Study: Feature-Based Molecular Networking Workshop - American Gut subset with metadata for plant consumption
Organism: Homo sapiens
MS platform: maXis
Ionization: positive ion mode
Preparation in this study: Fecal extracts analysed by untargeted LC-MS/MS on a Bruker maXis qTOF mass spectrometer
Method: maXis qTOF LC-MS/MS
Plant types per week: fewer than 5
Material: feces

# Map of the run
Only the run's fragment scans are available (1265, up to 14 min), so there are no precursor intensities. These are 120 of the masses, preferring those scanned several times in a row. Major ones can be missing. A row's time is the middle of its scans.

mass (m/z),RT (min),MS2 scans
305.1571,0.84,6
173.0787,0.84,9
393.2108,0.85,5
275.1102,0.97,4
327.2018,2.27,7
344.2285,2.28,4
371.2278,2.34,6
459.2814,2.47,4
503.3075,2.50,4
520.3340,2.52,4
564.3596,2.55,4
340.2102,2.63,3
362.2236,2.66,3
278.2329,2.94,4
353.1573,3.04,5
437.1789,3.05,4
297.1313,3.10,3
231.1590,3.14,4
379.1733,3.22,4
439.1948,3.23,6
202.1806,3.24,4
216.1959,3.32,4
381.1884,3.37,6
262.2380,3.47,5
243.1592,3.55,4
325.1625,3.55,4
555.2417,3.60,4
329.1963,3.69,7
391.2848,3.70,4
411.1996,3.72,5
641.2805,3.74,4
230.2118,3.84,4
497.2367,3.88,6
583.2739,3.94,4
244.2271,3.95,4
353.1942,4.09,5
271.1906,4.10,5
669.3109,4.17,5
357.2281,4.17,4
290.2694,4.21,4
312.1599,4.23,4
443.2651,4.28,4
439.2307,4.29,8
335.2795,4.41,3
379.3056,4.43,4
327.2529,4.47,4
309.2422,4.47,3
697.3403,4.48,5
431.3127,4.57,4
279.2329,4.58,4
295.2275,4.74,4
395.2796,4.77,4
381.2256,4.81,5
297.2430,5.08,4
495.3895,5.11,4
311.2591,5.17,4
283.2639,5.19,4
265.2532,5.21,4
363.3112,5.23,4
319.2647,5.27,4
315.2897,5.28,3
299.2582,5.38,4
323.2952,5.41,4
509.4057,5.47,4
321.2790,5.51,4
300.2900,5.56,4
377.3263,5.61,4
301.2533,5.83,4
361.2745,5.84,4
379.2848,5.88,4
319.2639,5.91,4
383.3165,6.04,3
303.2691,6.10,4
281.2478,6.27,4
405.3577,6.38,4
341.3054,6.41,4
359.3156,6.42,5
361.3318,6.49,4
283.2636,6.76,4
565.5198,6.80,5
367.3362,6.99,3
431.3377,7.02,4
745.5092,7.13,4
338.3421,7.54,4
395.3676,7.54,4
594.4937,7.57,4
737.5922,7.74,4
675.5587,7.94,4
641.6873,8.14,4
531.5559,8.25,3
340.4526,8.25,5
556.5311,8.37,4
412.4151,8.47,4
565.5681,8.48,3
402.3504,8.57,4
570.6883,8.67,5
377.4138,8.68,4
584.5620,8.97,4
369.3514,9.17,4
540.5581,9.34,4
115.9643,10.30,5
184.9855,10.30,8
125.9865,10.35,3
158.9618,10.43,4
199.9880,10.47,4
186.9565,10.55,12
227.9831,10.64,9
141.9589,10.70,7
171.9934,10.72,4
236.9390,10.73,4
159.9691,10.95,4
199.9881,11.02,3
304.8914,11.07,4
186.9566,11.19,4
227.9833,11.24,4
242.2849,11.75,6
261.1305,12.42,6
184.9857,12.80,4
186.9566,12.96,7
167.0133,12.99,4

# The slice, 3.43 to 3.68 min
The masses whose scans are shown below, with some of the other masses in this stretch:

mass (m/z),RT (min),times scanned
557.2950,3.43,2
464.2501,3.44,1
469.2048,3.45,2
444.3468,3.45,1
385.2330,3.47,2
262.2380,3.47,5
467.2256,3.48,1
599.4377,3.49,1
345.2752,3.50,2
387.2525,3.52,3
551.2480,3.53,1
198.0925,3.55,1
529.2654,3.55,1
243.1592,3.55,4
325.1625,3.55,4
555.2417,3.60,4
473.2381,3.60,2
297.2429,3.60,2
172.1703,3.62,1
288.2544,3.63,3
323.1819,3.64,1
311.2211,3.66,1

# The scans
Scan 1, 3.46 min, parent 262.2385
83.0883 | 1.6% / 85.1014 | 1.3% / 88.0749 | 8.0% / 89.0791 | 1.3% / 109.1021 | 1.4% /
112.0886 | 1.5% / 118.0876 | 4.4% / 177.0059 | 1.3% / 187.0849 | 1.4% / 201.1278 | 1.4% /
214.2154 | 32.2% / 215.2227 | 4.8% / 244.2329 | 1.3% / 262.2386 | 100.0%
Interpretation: Composition C14H32NO3+; not identified further. This scan alone may not settle the call.

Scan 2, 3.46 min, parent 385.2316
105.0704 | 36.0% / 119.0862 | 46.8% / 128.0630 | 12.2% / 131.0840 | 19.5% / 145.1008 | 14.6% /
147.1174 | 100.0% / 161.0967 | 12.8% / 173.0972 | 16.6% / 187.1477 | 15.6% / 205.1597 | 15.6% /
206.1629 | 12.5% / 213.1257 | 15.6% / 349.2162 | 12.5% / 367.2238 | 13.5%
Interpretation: Small ions: 147.1174 C11H15+, 119.0862 C9H11+, 105.0704 C8H9+.

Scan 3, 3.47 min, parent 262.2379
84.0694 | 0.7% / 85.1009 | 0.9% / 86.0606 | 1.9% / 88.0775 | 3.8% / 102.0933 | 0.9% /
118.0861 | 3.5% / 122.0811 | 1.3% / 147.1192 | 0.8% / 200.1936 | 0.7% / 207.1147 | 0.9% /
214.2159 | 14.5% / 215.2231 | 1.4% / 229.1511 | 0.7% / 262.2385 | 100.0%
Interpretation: C14H32NO3+; most likely C14H31NO3 as [M+H]+. No structure assigned. This scan alone may not settle the call. (p = 0.71)

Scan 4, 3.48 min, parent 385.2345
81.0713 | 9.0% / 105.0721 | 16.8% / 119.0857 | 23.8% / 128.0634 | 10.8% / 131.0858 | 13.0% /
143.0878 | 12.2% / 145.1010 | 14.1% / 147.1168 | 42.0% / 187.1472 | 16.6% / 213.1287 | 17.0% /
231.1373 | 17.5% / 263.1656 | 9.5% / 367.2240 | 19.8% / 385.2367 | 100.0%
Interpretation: Assigned ions: 231.1373 C15H19O2+, 213.1287 C15H17O+, 147.1168 C11H15+, 119.0857 C9H11+. Best ion formula, uncertain: C24H33O4+. (p = 0.79)

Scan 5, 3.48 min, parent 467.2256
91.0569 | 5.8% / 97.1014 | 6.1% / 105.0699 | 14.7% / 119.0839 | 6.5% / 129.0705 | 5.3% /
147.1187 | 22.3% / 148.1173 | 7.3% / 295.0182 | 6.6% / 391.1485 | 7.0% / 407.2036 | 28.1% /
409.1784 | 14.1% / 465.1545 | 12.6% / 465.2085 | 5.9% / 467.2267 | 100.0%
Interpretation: Neutral losses: C2H4O2 to 407.2036. Small ions: 129.0705 C10H9+, 105.0699 C8H9+, 97.1014 C7H13+.

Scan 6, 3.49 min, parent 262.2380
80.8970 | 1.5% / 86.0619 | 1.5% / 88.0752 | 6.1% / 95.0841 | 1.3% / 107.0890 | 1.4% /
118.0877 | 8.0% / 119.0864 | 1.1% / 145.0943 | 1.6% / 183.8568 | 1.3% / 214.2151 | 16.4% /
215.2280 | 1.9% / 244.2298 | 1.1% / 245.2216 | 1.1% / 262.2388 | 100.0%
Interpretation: Composition C14H32NO3+; not identified further. This scan alone may not settle the call.

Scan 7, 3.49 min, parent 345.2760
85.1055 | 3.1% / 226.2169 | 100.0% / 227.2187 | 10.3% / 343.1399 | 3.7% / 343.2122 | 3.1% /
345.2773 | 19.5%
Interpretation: C18H37N2O4+; most likely C18H36N2O4 as [M+H]+. No structure assigned. (p = 0.81). Likely class: Carboxylic acids and derivatives.
Candidates for C18H36N2O4 [M+H]+, with the chance of each:
- 0.51 CCCCCCCCCCCC(=O)NCCN(CCO)CC(=O)O
- 0.49 none of these

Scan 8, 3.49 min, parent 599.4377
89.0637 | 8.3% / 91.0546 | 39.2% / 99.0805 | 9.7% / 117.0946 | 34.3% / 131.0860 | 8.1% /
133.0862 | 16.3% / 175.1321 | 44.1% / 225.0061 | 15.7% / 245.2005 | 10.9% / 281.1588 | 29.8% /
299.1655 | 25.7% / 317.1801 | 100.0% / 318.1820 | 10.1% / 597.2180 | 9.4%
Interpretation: Small ions: 131.0860 C10H11+, 91.0546 C7H7+. Often a marker: 91.0546 (benzyl or tropylium); isomers are possible.

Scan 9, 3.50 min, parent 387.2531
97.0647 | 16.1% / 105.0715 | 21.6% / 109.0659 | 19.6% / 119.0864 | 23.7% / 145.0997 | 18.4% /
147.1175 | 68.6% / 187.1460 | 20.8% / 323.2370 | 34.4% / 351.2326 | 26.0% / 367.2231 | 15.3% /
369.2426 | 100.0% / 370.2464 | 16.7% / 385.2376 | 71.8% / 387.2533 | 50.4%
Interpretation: C24H35O4+; most likely C24H34O4 as [M+H]+. No structure assigned. This scan alone may not settle the call. (p = 0.74)

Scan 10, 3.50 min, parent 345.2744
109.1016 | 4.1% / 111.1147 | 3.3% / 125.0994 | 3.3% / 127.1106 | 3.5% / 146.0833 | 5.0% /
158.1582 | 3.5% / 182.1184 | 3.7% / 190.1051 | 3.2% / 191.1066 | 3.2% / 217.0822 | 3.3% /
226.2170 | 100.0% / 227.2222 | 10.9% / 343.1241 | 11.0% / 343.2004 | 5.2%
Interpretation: C18H37N2O4+; most likely C18H36N2O4 as [M+H]+. No structure assigned. This scan alone may not settle the call. (p = 0.78).
Candidates for C18H36N2O4 [M+H]+, with the chance of each:
- 0.36 CCCCCCCCCCCC(=O)NCCN(CCO)CC(=O)O
- 0.64 none of these

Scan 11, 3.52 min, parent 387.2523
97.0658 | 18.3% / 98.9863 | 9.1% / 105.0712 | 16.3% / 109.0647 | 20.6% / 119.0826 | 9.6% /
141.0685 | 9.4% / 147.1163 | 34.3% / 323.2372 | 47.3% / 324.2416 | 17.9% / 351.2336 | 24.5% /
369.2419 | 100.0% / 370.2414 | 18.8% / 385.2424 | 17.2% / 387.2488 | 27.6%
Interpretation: C24H35O4+; most likely C24H34O4 as [M+H]+. No structure assigned. This scan alone may not settle the call. (p = 0.74)

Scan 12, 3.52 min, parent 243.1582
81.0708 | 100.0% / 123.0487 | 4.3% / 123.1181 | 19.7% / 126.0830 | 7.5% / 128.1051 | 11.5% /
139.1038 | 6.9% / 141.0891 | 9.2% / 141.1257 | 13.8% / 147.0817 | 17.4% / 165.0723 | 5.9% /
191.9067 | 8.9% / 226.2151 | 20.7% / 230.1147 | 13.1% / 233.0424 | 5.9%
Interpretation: Peaks explained: 147.0817 C10H11O+, 123.1181 C9H15+, 81.0708 C6H9+. Best ion formula, uncertain: C13H23O4+. (p = 0.61)

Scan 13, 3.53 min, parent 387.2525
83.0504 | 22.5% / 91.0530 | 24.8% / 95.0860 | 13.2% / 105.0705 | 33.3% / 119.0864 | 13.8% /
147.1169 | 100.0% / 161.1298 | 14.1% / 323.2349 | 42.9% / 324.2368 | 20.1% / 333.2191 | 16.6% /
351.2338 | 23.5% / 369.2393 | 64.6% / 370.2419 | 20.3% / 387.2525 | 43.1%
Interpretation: Best ion formula, uncertain: C24H35O4+.

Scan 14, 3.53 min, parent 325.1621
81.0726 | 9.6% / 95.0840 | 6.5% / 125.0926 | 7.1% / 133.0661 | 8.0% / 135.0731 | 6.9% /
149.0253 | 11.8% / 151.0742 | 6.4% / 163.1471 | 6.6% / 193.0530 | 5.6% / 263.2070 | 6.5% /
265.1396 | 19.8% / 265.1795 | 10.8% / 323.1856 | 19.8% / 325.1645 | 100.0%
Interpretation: Assigned product ions: 151.0742 C7H12NaO2+, 133.0661 C9H9O+. Best ion formula, uncertain: C15H26NaO6+.

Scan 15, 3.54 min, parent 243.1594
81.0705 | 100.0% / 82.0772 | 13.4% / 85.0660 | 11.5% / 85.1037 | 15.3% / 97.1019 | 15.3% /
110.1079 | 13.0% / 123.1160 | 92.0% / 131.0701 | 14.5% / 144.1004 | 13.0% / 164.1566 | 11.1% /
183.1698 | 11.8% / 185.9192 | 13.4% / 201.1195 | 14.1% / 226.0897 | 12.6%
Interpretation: C13H23O4+; most likely C13H22O4 as [M+H]+. No structure assigned. (p = 0.87)

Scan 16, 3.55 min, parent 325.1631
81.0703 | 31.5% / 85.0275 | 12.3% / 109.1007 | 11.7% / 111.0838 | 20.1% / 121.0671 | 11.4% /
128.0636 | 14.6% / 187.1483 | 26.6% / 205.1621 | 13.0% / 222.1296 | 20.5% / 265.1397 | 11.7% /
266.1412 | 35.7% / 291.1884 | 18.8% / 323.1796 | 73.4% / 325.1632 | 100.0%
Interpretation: Best ion formula, uncertain: C15H26NaO6+. This scan alone may not settle the call.

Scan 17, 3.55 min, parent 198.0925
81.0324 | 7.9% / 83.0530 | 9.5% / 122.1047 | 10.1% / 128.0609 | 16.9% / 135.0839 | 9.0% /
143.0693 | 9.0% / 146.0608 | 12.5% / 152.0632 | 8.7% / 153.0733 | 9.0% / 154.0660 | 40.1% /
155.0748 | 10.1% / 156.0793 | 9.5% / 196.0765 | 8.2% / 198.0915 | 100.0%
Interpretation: Fragments: 154.0660 C11H8N+, 146.0608 C9H8NO+. Best ion formula, uncertain: C13H12NO+.

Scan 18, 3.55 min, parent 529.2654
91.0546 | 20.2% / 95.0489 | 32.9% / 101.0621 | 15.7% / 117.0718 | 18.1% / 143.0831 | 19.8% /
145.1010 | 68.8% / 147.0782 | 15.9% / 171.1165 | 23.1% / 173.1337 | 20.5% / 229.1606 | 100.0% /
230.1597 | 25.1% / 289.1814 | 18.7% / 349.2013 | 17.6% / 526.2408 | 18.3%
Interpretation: Fragment formulas: 229.1606 C16H21O+, 145.1010 C11H13+, 95.0489 C6H7O+. Best ion formula, uncertain: C26H41O11+. (p = 0.59)

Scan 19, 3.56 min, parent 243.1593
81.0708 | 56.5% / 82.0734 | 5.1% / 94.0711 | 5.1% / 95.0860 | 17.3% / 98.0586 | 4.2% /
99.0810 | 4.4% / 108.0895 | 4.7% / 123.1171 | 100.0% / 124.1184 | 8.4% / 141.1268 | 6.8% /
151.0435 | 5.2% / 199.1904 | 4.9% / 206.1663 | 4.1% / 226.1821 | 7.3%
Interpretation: Composition C13H23O4+; not identified further. This scan alone may not settle the call. (p = 0.94)

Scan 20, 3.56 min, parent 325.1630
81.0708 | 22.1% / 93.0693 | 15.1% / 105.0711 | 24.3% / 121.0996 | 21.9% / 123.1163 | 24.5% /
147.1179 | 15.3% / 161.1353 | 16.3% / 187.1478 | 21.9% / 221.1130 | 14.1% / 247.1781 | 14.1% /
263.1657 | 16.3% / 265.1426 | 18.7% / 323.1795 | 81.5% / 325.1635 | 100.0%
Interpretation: Best ion formula, uncertain: C15H26NaO6+. This scan alone may not settle the call. (p = 0.54)

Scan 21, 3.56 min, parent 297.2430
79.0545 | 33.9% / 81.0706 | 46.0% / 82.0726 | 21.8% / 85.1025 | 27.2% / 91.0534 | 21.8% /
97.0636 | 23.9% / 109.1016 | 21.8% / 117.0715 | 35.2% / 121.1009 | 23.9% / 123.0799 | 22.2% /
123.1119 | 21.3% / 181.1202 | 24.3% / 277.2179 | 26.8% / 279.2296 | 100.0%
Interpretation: Fragments: 123.0799 C8H11O+, 121.1009 C9H13+, 91.0534 C7H7+, 85.1025 C6H13+, 81.0706 C6H9+, 79.0545 C6H7+. Composition C18H33O3+; not identified further. Some main peaks are unassigned, so the spectrum may be mixed.

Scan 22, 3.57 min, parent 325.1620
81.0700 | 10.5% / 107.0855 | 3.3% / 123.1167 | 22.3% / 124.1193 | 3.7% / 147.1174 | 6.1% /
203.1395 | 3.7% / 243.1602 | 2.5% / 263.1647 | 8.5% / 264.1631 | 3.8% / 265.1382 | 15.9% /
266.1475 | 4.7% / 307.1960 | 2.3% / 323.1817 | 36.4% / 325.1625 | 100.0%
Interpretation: Small ions: 147.1174 C11H15+, 123.1167 C9H15+, 107.0855 C8H11+, 81.0700 C6H9+.

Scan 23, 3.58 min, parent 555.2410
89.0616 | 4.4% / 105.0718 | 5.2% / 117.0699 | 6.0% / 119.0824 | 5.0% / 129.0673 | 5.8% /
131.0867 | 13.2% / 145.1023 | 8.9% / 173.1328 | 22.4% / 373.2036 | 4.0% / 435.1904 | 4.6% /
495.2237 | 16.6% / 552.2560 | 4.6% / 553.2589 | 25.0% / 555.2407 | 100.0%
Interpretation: Small ions: 173.1328 C13H17+, 145.1023 C11H13+, 131.0867 C10H11+, 117.0699 C9H9+.

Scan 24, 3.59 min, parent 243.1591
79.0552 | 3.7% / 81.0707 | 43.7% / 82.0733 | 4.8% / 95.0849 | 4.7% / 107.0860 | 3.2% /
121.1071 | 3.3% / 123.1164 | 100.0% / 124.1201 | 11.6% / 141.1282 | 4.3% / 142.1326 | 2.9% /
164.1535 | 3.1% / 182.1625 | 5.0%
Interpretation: Assigned product ions: 123.1164 C9H15+, 81.0707 C6H9+. C13H23O4+; most likely C13H22O4 as [M+H]+. No structure assigned. (p = 0.90)

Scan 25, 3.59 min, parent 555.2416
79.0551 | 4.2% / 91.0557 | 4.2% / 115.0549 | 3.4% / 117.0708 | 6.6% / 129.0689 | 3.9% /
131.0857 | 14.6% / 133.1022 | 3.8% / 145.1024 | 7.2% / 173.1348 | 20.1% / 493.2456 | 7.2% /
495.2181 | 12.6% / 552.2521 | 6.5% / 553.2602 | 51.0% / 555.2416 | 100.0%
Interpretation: Small ions: 145.1024 C11H13+, 131.0857 C10H11+, 117.0708 C9H9+, 91.0557 C7H7+, 79.0551 C6H7+.

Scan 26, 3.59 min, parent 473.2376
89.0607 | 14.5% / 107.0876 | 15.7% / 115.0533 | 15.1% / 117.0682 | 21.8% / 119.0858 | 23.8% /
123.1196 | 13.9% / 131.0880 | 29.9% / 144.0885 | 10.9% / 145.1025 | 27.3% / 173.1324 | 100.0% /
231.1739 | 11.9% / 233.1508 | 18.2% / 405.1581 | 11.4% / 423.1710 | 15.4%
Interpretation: Fragment formulas: 173.1324 C13H17+, 145.1025 C11H13+. Best ion formula, uncertain: C23H37O10+. (p = 0.67)

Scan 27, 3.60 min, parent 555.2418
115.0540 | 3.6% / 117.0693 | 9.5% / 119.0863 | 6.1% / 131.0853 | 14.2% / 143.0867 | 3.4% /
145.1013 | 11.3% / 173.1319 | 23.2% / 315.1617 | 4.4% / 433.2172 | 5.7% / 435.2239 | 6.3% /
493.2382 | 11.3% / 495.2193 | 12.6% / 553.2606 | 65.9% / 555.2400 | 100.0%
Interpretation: Neutral losses: C2H4O2 to 495.2193. Small ions: 145.1013 C11H13+, 143.0867 C11H11+, 119.0863 C9H11+, 115.0540 C9H7+.

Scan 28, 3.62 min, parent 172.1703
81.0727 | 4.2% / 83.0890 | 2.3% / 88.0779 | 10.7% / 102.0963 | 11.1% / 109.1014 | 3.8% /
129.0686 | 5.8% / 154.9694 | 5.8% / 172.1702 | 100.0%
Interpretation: Composition C10H22NO+; not identified further.

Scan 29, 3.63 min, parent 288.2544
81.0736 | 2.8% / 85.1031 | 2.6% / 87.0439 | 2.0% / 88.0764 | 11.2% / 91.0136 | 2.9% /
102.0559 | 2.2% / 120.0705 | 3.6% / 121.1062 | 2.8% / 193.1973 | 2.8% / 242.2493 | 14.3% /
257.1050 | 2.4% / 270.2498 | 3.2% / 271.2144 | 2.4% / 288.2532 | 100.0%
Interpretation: Fragments: 242.2493 C15H32NO+, 88.0764 C4H10NO+. C16H34NO3+; most likely C16H33NO3 as [M+H]+. No structure assigned.

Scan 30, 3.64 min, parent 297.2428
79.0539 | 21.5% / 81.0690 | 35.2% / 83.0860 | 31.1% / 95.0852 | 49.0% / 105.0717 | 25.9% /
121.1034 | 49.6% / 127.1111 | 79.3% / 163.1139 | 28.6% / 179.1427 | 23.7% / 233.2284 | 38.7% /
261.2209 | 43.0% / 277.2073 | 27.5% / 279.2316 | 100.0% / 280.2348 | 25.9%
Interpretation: Peaks explained: 279.2316 C18H31O2+, 261.2209 C18H29O+, 127.1111 C8H15O+, 95.0852 C7H11+. Composition C18H33O3+; not identified further. (p = 1.00)

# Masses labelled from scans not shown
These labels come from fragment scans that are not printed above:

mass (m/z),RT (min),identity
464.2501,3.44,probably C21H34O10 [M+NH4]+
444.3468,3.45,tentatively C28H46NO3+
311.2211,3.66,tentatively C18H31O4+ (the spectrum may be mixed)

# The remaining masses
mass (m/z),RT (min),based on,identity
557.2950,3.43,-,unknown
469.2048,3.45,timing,probably [M+Na]+ of the molecule that gives 464.2501 (C21H34O10)
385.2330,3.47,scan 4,tentatively C24H33O4+
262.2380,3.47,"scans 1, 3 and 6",probably C14H31NO3 [M+H]+
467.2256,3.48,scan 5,unknown
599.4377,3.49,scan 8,unknown
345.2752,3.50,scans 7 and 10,probably C18H36N2O4 [M+H]+
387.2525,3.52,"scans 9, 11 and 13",probably C24H34O4 [M+H]+
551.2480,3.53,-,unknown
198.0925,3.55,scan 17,tentatively C13H12NO+
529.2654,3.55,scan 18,tentatively C26H41O11+
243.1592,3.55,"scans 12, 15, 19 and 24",probably C13H22O4 [M+H]+
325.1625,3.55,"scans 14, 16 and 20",tentatively C15H26NaO6+
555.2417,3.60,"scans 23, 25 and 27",unknown
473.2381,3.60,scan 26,tentatively C23H37O10+
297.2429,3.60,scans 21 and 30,probably C18H33O3+ (the spectrum may be mixed)
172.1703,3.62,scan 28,probably C10H22NO+
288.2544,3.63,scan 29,probably C16H33NO3 [M+H]+
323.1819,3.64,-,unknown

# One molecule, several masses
- At 3.44 min, 2 masses probably come from one molecule, C21H34O10: 464.2501 [M+NH4]+ and 469.2048 [M+Na]+.